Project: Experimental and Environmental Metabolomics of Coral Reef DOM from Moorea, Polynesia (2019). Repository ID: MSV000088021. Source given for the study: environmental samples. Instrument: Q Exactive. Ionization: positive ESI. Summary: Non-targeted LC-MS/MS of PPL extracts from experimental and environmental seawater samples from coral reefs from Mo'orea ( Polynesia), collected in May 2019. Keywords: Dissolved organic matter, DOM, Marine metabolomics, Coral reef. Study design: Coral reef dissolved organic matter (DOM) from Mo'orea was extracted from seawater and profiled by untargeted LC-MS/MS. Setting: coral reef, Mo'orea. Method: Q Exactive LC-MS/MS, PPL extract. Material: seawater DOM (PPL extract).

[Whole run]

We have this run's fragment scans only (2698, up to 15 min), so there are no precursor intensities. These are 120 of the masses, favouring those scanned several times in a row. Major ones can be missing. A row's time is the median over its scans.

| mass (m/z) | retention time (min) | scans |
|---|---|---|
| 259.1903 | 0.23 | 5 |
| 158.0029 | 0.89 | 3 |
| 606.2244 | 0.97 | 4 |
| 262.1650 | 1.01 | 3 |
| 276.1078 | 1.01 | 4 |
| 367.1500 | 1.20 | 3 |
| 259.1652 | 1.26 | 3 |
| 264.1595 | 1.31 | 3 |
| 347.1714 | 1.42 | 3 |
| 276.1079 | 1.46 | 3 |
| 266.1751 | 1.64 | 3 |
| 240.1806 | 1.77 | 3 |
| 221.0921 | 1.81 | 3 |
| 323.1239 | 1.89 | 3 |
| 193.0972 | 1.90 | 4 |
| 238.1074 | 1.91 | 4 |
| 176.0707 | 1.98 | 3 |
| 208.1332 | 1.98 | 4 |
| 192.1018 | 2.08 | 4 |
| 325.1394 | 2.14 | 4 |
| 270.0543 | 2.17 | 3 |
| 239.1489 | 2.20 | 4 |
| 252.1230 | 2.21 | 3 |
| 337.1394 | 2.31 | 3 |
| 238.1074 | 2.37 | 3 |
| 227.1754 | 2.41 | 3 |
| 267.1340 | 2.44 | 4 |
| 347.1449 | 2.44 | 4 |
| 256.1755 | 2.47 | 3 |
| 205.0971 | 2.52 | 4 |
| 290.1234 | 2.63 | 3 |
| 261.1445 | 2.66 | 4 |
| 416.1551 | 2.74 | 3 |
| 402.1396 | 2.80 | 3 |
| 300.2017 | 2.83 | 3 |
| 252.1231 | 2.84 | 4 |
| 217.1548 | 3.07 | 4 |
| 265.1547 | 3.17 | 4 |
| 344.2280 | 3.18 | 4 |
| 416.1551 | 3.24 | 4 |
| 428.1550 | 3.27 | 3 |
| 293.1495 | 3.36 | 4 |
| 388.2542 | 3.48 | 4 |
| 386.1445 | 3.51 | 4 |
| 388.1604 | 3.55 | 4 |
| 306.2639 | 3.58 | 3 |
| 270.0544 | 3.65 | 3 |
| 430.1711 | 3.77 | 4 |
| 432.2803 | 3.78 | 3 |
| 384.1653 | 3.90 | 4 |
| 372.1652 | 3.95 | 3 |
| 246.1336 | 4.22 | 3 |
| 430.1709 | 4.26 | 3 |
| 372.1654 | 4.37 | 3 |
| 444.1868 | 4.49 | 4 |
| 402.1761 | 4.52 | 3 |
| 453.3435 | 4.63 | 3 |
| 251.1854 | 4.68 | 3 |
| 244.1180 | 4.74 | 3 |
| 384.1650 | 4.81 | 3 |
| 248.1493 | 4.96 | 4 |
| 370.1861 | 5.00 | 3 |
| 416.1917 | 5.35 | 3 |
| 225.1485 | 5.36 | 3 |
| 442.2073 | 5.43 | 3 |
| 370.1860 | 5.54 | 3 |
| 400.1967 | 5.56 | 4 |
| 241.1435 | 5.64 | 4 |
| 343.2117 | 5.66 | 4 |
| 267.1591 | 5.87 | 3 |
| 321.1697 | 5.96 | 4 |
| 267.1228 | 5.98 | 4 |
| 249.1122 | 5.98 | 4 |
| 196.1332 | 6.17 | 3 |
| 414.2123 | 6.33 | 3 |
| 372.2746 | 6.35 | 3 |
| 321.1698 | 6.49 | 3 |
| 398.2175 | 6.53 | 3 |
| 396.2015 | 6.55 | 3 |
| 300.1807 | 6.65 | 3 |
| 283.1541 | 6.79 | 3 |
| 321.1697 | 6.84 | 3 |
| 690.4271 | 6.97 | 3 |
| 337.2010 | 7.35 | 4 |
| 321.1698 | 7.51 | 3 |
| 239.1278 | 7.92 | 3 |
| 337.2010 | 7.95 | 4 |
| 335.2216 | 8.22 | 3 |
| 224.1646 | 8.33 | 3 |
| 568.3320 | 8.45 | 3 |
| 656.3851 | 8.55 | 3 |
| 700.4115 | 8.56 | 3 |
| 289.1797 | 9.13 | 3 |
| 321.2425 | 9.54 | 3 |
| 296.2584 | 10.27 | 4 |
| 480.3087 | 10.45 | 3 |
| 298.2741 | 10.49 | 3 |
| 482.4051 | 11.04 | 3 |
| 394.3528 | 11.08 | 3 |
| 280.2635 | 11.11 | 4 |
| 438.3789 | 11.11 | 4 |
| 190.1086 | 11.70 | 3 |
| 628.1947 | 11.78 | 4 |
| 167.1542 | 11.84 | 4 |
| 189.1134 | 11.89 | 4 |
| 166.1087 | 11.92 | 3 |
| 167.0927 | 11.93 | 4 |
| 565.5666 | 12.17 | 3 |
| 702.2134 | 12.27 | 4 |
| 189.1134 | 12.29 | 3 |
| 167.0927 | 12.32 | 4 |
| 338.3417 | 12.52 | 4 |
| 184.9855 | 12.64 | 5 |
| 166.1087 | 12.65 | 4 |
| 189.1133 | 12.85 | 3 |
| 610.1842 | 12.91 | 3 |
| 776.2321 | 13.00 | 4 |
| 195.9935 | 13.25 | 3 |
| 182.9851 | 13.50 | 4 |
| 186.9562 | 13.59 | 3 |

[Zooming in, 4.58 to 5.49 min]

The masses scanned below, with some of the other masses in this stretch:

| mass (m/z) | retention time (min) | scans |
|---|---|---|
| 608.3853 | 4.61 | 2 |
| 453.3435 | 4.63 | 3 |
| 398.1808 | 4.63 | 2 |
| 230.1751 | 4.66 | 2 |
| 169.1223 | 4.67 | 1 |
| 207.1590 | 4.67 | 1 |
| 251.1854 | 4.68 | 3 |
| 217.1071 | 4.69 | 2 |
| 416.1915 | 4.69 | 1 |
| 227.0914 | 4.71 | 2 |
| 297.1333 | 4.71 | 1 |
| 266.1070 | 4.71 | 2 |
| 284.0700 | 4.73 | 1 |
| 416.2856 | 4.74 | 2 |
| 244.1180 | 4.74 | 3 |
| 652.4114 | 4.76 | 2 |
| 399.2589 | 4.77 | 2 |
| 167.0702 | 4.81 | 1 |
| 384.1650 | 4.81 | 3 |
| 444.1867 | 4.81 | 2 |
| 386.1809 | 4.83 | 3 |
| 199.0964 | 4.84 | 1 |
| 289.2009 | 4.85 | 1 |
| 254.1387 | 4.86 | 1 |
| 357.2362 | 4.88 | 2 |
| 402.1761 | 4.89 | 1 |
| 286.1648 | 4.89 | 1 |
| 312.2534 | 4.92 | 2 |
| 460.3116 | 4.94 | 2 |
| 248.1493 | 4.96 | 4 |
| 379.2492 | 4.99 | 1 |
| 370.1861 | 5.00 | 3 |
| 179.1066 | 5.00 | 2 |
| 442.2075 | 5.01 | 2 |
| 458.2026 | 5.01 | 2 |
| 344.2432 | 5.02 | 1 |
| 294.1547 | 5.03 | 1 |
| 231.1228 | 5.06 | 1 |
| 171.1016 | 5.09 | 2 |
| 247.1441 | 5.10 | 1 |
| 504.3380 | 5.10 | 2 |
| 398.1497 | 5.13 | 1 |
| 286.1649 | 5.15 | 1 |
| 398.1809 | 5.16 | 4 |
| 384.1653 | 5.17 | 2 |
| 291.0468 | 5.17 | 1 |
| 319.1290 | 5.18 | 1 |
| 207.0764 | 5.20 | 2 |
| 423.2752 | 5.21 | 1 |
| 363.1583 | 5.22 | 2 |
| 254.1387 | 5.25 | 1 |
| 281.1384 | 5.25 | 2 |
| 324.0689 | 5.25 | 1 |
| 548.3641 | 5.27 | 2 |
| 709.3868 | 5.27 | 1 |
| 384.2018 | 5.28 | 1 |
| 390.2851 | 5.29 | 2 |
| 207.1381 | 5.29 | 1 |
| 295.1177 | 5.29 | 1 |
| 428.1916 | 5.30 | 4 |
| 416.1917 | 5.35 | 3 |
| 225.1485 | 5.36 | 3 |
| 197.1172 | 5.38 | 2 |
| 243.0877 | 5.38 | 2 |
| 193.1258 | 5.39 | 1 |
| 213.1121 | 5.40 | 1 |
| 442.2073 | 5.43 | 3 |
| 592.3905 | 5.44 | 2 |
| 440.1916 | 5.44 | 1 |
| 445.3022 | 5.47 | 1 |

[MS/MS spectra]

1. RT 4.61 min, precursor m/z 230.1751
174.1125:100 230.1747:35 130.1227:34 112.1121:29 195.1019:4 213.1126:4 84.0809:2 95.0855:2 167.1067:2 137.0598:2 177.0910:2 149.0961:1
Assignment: [M+H]+ of C12H23NO3, probably Icaridin, CCC(C)OC(=O)N1CCCCC1CCO. (p = 0.81).
Annotated peaks: 230.1747 = C12H24NO3+ precursor | 174.1125 = C8H16NO3+ from *OC(=O)N1CCCCC1CCO | 130.1227 = C7H16NO+ from *N1CCCCC1CCO | 112.1121 = C7H14N+
Chance of each structure for C12H23NO3 [M+H]+: Icaridin, CCC(C)OC(=O)N1CCCCC1CCO (0.81) | none of these (0.19)

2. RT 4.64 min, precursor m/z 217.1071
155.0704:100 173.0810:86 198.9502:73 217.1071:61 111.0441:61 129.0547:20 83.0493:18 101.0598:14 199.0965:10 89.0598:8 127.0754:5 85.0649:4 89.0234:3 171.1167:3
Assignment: Tentatively Lactone G (AA-DEG), O=C1CCCCC(=O)OCCOCCO1 (C10H16O5, [M+H]+). (p = 0.52).
Annotated peaks: 217.1071 = C10H17O5+ precursor | 199.0965 = C10H15O4+ (loss of H2O) | 173.0810 = C8H13O4+ (loss of C2H4O) | 155.0704 = C8H11O3+ (loss of C2H6O2) | 129.0547 = C6H9O3+ (loss of C4H8O2) | 127.0754 = C7H11O2+ (loss of C3H6O3) | 111.0441 = C6H7O2+ | 101.0598 = C5H9O2+ | 89.0598 = C4H9O2+ | 83.0493 = C5H7O+
Chance of each structure for C10H16O5 [M+H]+: Lactone G (AA-DEG), O=C1CCCCC(=O)OCCOCCO1 (0.52) | none of these (0.48)

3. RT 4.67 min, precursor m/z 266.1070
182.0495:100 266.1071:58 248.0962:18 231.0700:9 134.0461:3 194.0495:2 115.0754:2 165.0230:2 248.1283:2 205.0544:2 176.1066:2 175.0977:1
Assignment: [M+H]+ of C11H15N5OS, probably CSc1nc(NCC=C(C)CO)c2[nH]cnc2n1. (p = 0.80).
Annotated peaks: 266.1071 = C11H16N5OS+ precursor | 248.0962 = C11H14N5S+ (loss of H2O) | 231.0700 = C11H11N4S+ (loss of H2O + NH3) | 182.0495 = C6H8N5S+ from *Nc1nc(SC)nc2nc[nH]c12
Chance of each structure for C11H15N5OS [M+H]+: CSc1nc(NCC=C(C)CO)c2[nH]cnc2n1 (0.80) | none of these (0.20)

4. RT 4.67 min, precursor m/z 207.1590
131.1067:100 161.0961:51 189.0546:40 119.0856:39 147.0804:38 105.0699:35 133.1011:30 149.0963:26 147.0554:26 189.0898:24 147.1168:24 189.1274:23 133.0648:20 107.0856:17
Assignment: Ion C10H23O4+, likely [M+H]+ of C10H22O4; structure open.

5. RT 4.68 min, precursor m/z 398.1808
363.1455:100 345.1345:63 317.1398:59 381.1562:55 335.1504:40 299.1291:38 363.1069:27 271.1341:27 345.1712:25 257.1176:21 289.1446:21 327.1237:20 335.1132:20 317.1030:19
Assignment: Ion C19H28NO8+, likely [M+NH4]+ of C19H24O8; structure open.

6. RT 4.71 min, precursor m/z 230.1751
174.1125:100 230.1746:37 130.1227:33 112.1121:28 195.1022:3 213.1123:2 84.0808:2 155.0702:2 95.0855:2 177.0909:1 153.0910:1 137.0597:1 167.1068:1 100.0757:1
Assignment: [M+H]+ of C12H23NO3, probably Icaridin, CCC(C)OC(=O)N1CCCCC1CCO. (p = 0.81).
Annotated peaks: 230.1746 = C12H24NO3+ precursor | 174.1125 = C8H16NO3+ from *OC(=O)N1CCCCC1CCO | 130.1227 = C7H16NO+ from *N1CCCCC1CCO | 112.1121 = C7H14N+
Chance of each structure for C12H23NO3 [M+H]+: Icaridin, CCC(C)OC(=O)N1CCCCC1CCO (0.81) | none of these (0.19)

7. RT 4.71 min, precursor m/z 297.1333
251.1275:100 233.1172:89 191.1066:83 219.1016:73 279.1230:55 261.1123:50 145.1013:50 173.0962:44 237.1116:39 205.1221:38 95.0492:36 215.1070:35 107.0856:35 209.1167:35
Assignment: Ion C15H21O6+, likely [M+H]+ of C15H20O6; structure open. (p = 0.96).
Annotated peaks: 279.1230 = C15H19O5+ (loss of H2O) | 261.1123 = C15H17O4+ (loss of 2 H2O) | 251.1275 = C14H19O4+ (loss of CH2O2) | 237.1116 = C13H17O4+ (loss of C2H4O2) | 233.1172 = C14H17O3+ (loss of CH2O2 + H2O) | 219.1016 = C13H15O3+ (loss of C2H6O3) | 215.1070 = C14H15O2+ | 209.1167 = C12H17O3+ (loss of C3H4O3) | 205.1221 = C13H17O2+ (loss of C2H4O4) | 191.1066 = C12H15O2+ | 173.0962 = C12H13O+ | 145.1013 = C11H13+ | 107.0856 = C8H11+ | 95.0492 = C6H7O+

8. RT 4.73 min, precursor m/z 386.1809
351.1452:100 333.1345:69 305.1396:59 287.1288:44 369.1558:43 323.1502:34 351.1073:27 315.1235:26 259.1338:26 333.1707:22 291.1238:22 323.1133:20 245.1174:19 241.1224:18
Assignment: Ion C18H28NO8+, likely [M+NH4]+ of C18H24O8; structure open.

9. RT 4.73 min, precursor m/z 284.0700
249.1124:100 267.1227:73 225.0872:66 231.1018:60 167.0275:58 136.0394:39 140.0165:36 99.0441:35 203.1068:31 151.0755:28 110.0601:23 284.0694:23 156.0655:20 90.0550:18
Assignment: Ion C11H14N3O4S+, likely [M+H]+ of C11H13N3O4S; structure open. This scan alone may not settle the call. (p = 0.90).
Annotated peaks: 284.0694 = C11H14N3O4S+ precursor | 225.0872 = C10H13N2O4+ (loss of CHNS) | 167.0275 = C7H7N2OS+ | 156.0655 = C7H10NO3+ | 151.0755 = C9H11O2+ | 140.0165 = C6H6NOS+ | 136.0394 = C7H6NO2+ | 110.0601 = C6H8NO+ | 99.0441 = C5H7O2+ | 90.0550 = C3H8NO2+

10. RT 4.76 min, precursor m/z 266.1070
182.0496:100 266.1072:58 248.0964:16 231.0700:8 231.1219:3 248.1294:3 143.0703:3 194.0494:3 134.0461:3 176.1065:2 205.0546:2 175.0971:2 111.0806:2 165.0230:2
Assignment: [M+H]+ of C11H15N5OS, probably CSc1nc(NCC=C(C)CO)c2[nH]cnc2n1. (p = 0.79).
Annotated peaks: 266.1072 = C11H16N5OS+ precursor | 248.0964 = C11H14N5S+ (loss of H2O) | 231.0700 = C11H11N4S+ (loss of H2O + NH3) | 182.0496 = C6H8N5S+ from *Nc1nc(SC)nc2nc[nH]c12
Chance of each structure for C11H15N5OS [M+H]+: CSc1nc(NCC=C(C)CO)c2[nH]cnc2n1 (0.79) | none of these (0.21)

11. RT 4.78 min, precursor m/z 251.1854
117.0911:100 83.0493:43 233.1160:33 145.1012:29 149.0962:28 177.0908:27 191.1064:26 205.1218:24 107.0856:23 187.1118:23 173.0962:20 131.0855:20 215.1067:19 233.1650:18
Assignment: Small ions: 117.0911 C6H13O2+. Formula: undetermined. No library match.

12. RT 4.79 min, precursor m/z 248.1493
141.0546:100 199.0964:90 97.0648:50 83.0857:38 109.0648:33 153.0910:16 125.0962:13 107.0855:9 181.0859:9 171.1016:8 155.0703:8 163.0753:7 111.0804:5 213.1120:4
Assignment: Ion C11H22NO5+, likely [M+NH4]+ of C11H18O5; structure open. (p = 0.99).
Annotated peaks: 213.1120 = C11H17O4+ (loss of H2O + NH3) | 199.0964 = C10H15O4+ | 181.0859 = C10H13O3+ | 171.1016 = C9H15O3+ (loss of C2H7NO2) | 163.0753 = C10H11O2+ | 155.0703 = C8H11O3+ | 153.0910 = C9H13O2+ | 125.0962 = C8H13O+ | 111.0804 = C7H11O+ | 109.0648 = C7H9O+ | 107.0855 = C8H11+ | 97.0648 = C6H9O+ | 83.0857 = C6H11+

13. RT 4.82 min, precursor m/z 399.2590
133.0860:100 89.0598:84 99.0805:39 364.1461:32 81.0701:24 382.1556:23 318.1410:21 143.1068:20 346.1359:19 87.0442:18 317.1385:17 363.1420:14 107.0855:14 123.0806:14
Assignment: Small ions: 143.1068 C8H15O2+, 133.0860 C6H13O3+, 123.0806 C8H11O+, 107.0855 C8H11+, 99.0805 C6H11O+, 89.0598 C4H9O2+, 87.0442 C4H7O2+, 81.0701 C6H9+. Formula: undetermined. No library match.

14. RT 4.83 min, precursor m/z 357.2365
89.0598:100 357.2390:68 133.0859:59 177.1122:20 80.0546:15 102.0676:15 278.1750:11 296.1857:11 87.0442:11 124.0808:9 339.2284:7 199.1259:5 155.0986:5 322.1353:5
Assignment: Small ions: 133.0859 C6H13O3+, 89.0598 C4H9O2+, 87.0442 C4H7O2+. Formula: undetermined. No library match.

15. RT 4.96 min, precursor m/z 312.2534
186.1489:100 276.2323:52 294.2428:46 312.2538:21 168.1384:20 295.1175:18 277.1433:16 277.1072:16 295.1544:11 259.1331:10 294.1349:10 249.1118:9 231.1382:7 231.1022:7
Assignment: Ion C18H34NO3+, likely [M+H]+ of C18H33NO3; structure open. (p = 0.77).
Annotated peaks: 312.2538 = C18H34NO3+ precursor | 294.2428 = C18H32NO2+ (loss of H2O) | 276.2323 = C18H30NO+ (loss of 2 H2O) | 186.1489 = C10H20NO2+ | 168.1384 = C10H18NO+

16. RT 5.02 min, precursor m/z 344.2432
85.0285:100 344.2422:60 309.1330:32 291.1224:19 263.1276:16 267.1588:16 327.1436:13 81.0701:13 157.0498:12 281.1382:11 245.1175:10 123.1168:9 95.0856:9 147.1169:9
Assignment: Tentative composition C18H34NO5+. (p = 0.88).
Annotated peaks: 344.2422 = C18H34NO5+ precursor | 267.1588 = C15H23O4+ | 157.0498 = C7H9O4+ | 147.1169 = C11H15+ | 123.1168 = C9H15+ | 95.0856 = C7H11+ | 85.0285 = C4H5O2+ | 81.0701 = C6H9+

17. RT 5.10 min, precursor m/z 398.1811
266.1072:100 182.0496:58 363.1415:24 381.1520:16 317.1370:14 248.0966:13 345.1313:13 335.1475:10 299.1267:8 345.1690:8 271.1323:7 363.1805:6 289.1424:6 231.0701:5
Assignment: The ion is C19H28NO8+. This scan alone may not settle the call. Much of the strong signal is not assigned to this ion.

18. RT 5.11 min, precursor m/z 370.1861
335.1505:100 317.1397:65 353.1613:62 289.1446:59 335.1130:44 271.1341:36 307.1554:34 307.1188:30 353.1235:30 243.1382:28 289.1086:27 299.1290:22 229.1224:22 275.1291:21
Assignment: Ion C18H28NO7+, likely [M+NH4]+ of C18H24O7; structure open.

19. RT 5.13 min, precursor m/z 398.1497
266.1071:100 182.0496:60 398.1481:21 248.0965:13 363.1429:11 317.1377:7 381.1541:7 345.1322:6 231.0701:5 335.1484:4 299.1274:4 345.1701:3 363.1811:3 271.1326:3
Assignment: [M+H]+ of C16H23N5O5S; a weak lead is 2-Methylthioribosyl-trans-zeatin, CSc1nc(NCC=C(C)CO)c2ncn(C3OC(CO)C(O)C3O)c2n1 or something close to it. (p = 0.51).
Annotated peaks: 398.1481 = C16H24N5O5S+ precursor | 266.1071 = C11H16N5OS+ | 248.0965 = C11H14N5S+ | 231.0701 = C11H11N4S+ | 182.0496 = C6H8N5S+
Chance of each structure for C16H23N5O5S [M+H]+: 2-Methylthioribosyl-trans-zeatin, CSc1nc(NCC=C(C)CO)c2ncn(C3OC(CO)C(O)C3O)c2n1 (0.27) | none of these (0.73)

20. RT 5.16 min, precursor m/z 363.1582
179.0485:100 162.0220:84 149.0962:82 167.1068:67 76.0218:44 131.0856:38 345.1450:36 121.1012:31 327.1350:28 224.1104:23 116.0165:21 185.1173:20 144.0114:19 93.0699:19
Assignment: Ranked ion formulas (unconfirmed): C15H27N2O6S+, score 0.77. Top candidate: [M+H]+ of C15H26N2O6S. Assuming C15H27N2O6S+: peaks explained: 224.1104 C12H18NOS+, 185.1173 C10H17O3+, 167.1068 C10H15O2+, 162.0220 C5H8NO3S+, 149.0962 C10H13O+, 144.0114 C5H6NO2S+, 131.0856 C10H11+, 116.0165 C4H6NOS+, 93.0699 C7H9+, 76.0218 C2H6NS+. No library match.

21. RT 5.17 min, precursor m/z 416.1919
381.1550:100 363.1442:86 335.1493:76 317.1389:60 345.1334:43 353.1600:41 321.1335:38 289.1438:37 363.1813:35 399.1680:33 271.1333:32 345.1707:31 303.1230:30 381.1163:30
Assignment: Ion C19H30NO9+, likely [M+NH4]+ of C19H26O9; structure open. (p = 0.89).
Annotated peaks: 381.1550 = C19H25O8+ (loss of H2O + NH3) | 363.1442 = C19H23O7+ (loss of 2 H2O + NH3) | 353.1600 = C18H25O7+ (loss of CH5NO2) | 345.1334 = C19H21O6+ | 335.1493 = C18H23O6+ | 321.1335 = C17H21O6+ | 317.1389 = C18H21O5+ | 303.1230 = C17H19O5+ | 289.1438 = C17H21O4+ | 271.1333 = C17H19O3+

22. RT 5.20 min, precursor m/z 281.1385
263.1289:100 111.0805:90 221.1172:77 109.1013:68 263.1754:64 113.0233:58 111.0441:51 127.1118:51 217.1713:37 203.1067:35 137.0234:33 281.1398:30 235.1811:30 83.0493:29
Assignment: Ion C15H21O5+, likely [M+H]+ of C15H20O5; structure open. (p = 0.91).
Annotated peaks: 281.1398 = C15H21O5+ precursor | 221.1172 = C13H17O3+ (loss of C2H4O2) | 203.1067 = C13H15O2+ (loss of C2H6O3) | 137.0234 = C7H5O3+ | 127.1118 = C8H15O+ | 113.0233 = C5H5O3+ | 111.0805 = C7H11O+ | 111.0441 = C6H7O2+ | 109.1013 = C8H13+ | 83.0493 = C5H7O+

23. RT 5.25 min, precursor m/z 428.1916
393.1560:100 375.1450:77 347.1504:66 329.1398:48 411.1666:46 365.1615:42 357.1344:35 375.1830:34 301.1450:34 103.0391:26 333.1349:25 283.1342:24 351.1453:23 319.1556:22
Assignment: Ion C20H30NO9+, likely [M+NH4]+ of C20H26O9; structure open.

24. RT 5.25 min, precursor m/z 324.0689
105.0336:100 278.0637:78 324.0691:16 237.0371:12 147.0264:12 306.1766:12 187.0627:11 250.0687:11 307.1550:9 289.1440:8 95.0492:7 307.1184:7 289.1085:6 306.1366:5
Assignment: Ion C18H14NO3S+, likely [M+H]+ of C18H13NO3S; structure open. (p = 0.83).
Annotated peaks: 324.0691 = C18H14NO3S+ precursor | 278.0637 = C17H12NOS+ (loss of CH2O2) | 250.0687 = C16H12NS+ (loss of C2H2O3) | 237.0371 = C15H9OS+ (loss of C3H5NO2) | 187.0627 = C11H9NO2+• | 147.0264 = C9H7S+ | 105.0336 = C7H5O+ | 95.0492 = C6H7O+

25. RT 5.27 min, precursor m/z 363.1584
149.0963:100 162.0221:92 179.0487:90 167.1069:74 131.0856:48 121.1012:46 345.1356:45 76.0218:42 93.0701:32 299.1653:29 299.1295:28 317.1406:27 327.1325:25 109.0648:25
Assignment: Small ions: 167.1069 C10H15O2+, 149.0963 C10H13O+, 131.0856 C10H11+, 109.0648 C7H9O+, 93.0701 C7H9+. Ranked ion formulas (unconfirmed): C15H27N2O6S+, score 0.16. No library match.

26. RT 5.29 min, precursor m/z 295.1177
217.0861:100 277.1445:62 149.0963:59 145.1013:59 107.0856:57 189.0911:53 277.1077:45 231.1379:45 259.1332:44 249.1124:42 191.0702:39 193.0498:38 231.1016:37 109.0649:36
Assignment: Ion C15H19O6+, likely [M+H]+ of C15H18O6; structure open. (p = 0.83).
Annotated peaks: 277.1077 = C15H17O5+ (loss of H2O) | 249.1124 = C14H17O4+ (loss of CH2O2) | 231.1016 = C14H15O3+ (loss of CH2O2 + H2O) | 217.0861 = C13H13O3+ (loss of C2H6O3) | 193.0498 = C10H9O4+ | 191.0702 = C11H11O3+ | 189.0911 = C12H13O2+ | 149.0963 = C10H13O+ | 145.1013 = C11H13+ | 109.0649 = C7H9O+ | 107.0856 = C8H11+

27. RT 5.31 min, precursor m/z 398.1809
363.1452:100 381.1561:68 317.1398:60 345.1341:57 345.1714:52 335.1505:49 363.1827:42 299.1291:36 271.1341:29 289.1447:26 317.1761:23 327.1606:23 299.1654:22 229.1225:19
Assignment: Ion C19H28NO8+, likely [M+NH4]+ of C19H24O8; structure open.

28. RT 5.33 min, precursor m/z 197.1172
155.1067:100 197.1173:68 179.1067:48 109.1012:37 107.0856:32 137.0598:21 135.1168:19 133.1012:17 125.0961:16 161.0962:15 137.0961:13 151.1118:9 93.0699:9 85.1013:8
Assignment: Tentatively Loliolide, CC1(C)CC(O)CC2(C)OC(=O)C=C12 (C11H16O3, [M+H]+). (p = 0.54).
Annotated peaks: 197.1173 = C11H17O3+ precursor | 179.1067 = C11H15O2+ (loss of H2O) | 161.0962 = C11H13O+ (loss of 2 H2O) | 155.1067 = C9H15O2+ (loss of C2H2O) | 151.1118 = C10H15O+ (loss of CH2O2) | 137.0961 = C9H13O+ (loss of C2H4O2) | 137.0598 = C8H9O2+ (loss of C3H8O) | 135.1168 = C10H15+ (loss of CH2O3) | 133.1012 = C10H13+ (loss of CH2O2 + H2O) | 125.0961 = C8H13O+ (loss of C3H4O2) | 109.1012 = C8H13+ (loss of C3H4O3) | 107.0856 = C8H11+ (loss of C3H6O3) | 93.0699 = C7H9+ | 85.1013 = C6H13+
Chance of each structure for C11H16O3 [M+H]+: Loliolide, CC1(C)CC(O)CC2(C)OC(=O)C=C12 (0.54) | 2-acetyl-4,4,6-trimethylcyclohexane-1,3-dione, CC(=O)C1C(=O)C(C)CC(C)(C)C1=O (0.03) | none of these (0.43)

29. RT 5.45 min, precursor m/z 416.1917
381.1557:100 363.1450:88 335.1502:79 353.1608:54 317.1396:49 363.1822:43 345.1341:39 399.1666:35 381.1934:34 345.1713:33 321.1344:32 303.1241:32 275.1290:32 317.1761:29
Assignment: Ion C19H30NO9+, likely [M+NH4]+ of C19H26O9; structure open. (p = 0.87).
Annotated peaks: 381.1557 = C19H25O8+ (loss of H2O + NH3) | 363.1450 = C19H23O7+ (loss of 2 H2O + NH3) | 345.1341 = C19H21O6+ | 321.1344 = C17H21O6+

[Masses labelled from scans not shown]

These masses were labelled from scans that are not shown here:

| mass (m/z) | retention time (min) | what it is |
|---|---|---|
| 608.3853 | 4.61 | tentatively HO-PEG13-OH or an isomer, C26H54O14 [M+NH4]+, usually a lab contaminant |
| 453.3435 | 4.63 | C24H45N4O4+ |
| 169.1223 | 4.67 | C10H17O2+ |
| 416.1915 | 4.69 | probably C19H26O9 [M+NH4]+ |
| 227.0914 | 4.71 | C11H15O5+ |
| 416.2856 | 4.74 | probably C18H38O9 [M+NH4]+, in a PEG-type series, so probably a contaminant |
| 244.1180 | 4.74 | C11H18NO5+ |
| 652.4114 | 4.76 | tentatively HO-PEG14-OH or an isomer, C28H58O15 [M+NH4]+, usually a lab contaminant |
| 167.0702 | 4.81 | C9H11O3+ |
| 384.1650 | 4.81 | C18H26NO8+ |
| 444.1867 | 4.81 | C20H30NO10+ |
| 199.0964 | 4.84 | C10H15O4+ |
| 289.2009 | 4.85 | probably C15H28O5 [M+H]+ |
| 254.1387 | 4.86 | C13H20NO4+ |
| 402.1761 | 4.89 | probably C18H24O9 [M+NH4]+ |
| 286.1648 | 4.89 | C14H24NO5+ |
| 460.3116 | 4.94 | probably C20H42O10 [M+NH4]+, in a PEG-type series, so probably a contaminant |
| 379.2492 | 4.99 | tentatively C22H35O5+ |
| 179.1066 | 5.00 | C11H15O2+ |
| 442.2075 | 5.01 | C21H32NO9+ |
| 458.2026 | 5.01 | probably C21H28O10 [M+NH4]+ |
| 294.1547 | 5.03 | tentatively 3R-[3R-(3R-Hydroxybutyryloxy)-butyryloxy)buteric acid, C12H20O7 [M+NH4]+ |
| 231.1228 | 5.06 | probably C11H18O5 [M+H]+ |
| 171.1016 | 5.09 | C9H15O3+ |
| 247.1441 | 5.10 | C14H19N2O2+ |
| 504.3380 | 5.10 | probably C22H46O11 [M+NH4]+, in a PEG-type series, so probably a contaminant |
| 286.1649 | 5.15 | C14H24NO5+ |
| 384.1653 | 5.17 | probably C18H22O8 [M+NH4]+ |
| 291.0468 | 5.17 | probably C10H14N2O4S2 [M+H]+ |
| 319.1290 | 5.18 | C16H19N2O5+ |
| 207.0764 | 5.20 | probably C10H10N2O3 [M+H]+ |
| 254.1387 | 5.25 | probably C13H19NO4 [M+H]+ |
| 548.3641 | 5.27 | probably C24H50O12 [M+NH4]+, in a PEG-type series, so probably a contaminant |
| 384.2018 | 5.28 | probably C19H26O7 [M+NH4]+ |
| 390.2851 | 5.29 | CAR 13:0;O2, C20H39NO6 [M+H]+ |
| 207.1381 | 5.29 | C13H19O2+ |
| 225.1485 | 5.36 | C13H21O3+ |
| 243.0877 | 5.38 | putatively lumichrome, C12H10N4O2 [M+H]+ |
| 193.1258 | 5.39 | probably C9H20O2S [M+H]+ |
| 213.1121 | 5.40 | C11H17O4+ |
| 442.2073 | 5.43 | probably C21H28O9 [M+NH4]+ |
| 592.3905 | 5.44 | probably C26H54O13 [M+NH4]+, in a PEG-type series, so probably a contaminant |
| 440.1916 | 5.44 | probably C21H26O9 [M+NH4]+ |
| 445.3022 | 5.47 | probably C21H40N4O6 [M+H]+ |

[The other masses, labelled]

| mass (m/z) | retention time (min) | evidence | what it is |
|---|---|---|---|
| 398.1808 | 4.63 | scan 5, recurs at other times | probably C19H24O8 [M+NH4]+ (perhaps background, or a peak's tail) |
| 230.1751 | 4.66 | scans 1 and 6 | likely Icaridin, C12H23NO3 [M+H]+ |
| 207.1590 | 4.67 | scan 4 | probably C10H22O4 [M+H]+ |
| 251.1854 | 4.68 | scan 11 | no label |
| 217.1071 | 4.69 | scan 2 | tentatively Lactone G (AA-DEG), C10H16O5 [M+H]+, usually a lab contaminant |
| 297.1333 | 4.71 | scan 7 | probably C15H20O6 [M+H]+ |
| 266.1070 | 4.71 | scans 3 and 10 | likely CSc1nc(NCC=C(C)CO)c2[nH]cnc2n1, C11H15N5OS [M+H]+ |
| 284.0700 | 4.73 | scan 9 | probably C11H13N3O4S [M+H]+ |
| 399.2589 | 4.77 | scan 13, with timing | probably [M+H]+ of the molecule that gives 416.2856 (C18H38O9), in a PEG-type series, so probably a contaminant |
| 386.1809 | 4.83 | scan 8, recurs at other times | probably C18H24O8 [M+NH4]+ (perhaps background, or a peak's tail) |
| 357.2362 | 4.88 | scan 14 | no label |
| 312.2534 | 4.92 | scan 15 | probably C18H33NO3 [M+H]+ |
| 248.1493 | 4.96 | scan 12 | probably C11H18O5 [M+NH4]+ |
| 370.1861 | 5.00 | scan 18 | probably C18H24O7 [M+NH4]+ |
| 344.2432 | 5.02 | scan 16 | tentatively C18H34NO5+ |
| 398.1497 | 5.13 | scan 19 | tentatively 2-Methylthioribosyl-trans-zeatin or an isomer, C16H23N5O5S [M+H]+ |
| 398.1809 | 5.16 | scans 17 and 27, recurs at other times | probably C19H24O8 [M+NH4]+ (perhaps background, or a peak's tail) |
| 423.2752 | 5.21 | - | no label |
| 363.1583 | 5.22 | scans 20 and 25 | no label |
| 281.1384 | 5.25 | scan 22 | probably C15H20O5 [M+H]+ |
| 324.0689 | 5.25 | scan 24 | probably C18H13NO3S [M+H]+ |
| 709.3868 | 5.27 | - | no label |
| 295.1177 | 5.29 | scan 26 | probably C15H18O6 [M+H]+ |
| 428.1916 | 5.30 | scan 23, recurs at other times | probably C20H26O9 [M+NH4]+ (perhaps background, or a peak's tail) |
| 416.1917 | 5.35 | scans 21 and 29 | probably C19H26O9 [M+NH4]+ |
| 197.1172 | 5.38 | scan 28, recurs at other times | tentatively Loliolide, C11H16O3 [M+H]+ (perhaps background, or a peak's tail) |

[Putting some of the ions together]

- At 4.74 min, 2 masses probably come from one molecule, C18H38O9, in a PEG-type series, so probably a contaminant: 416.2856 [M+NH4]+ and 399.2589 [M+H]+.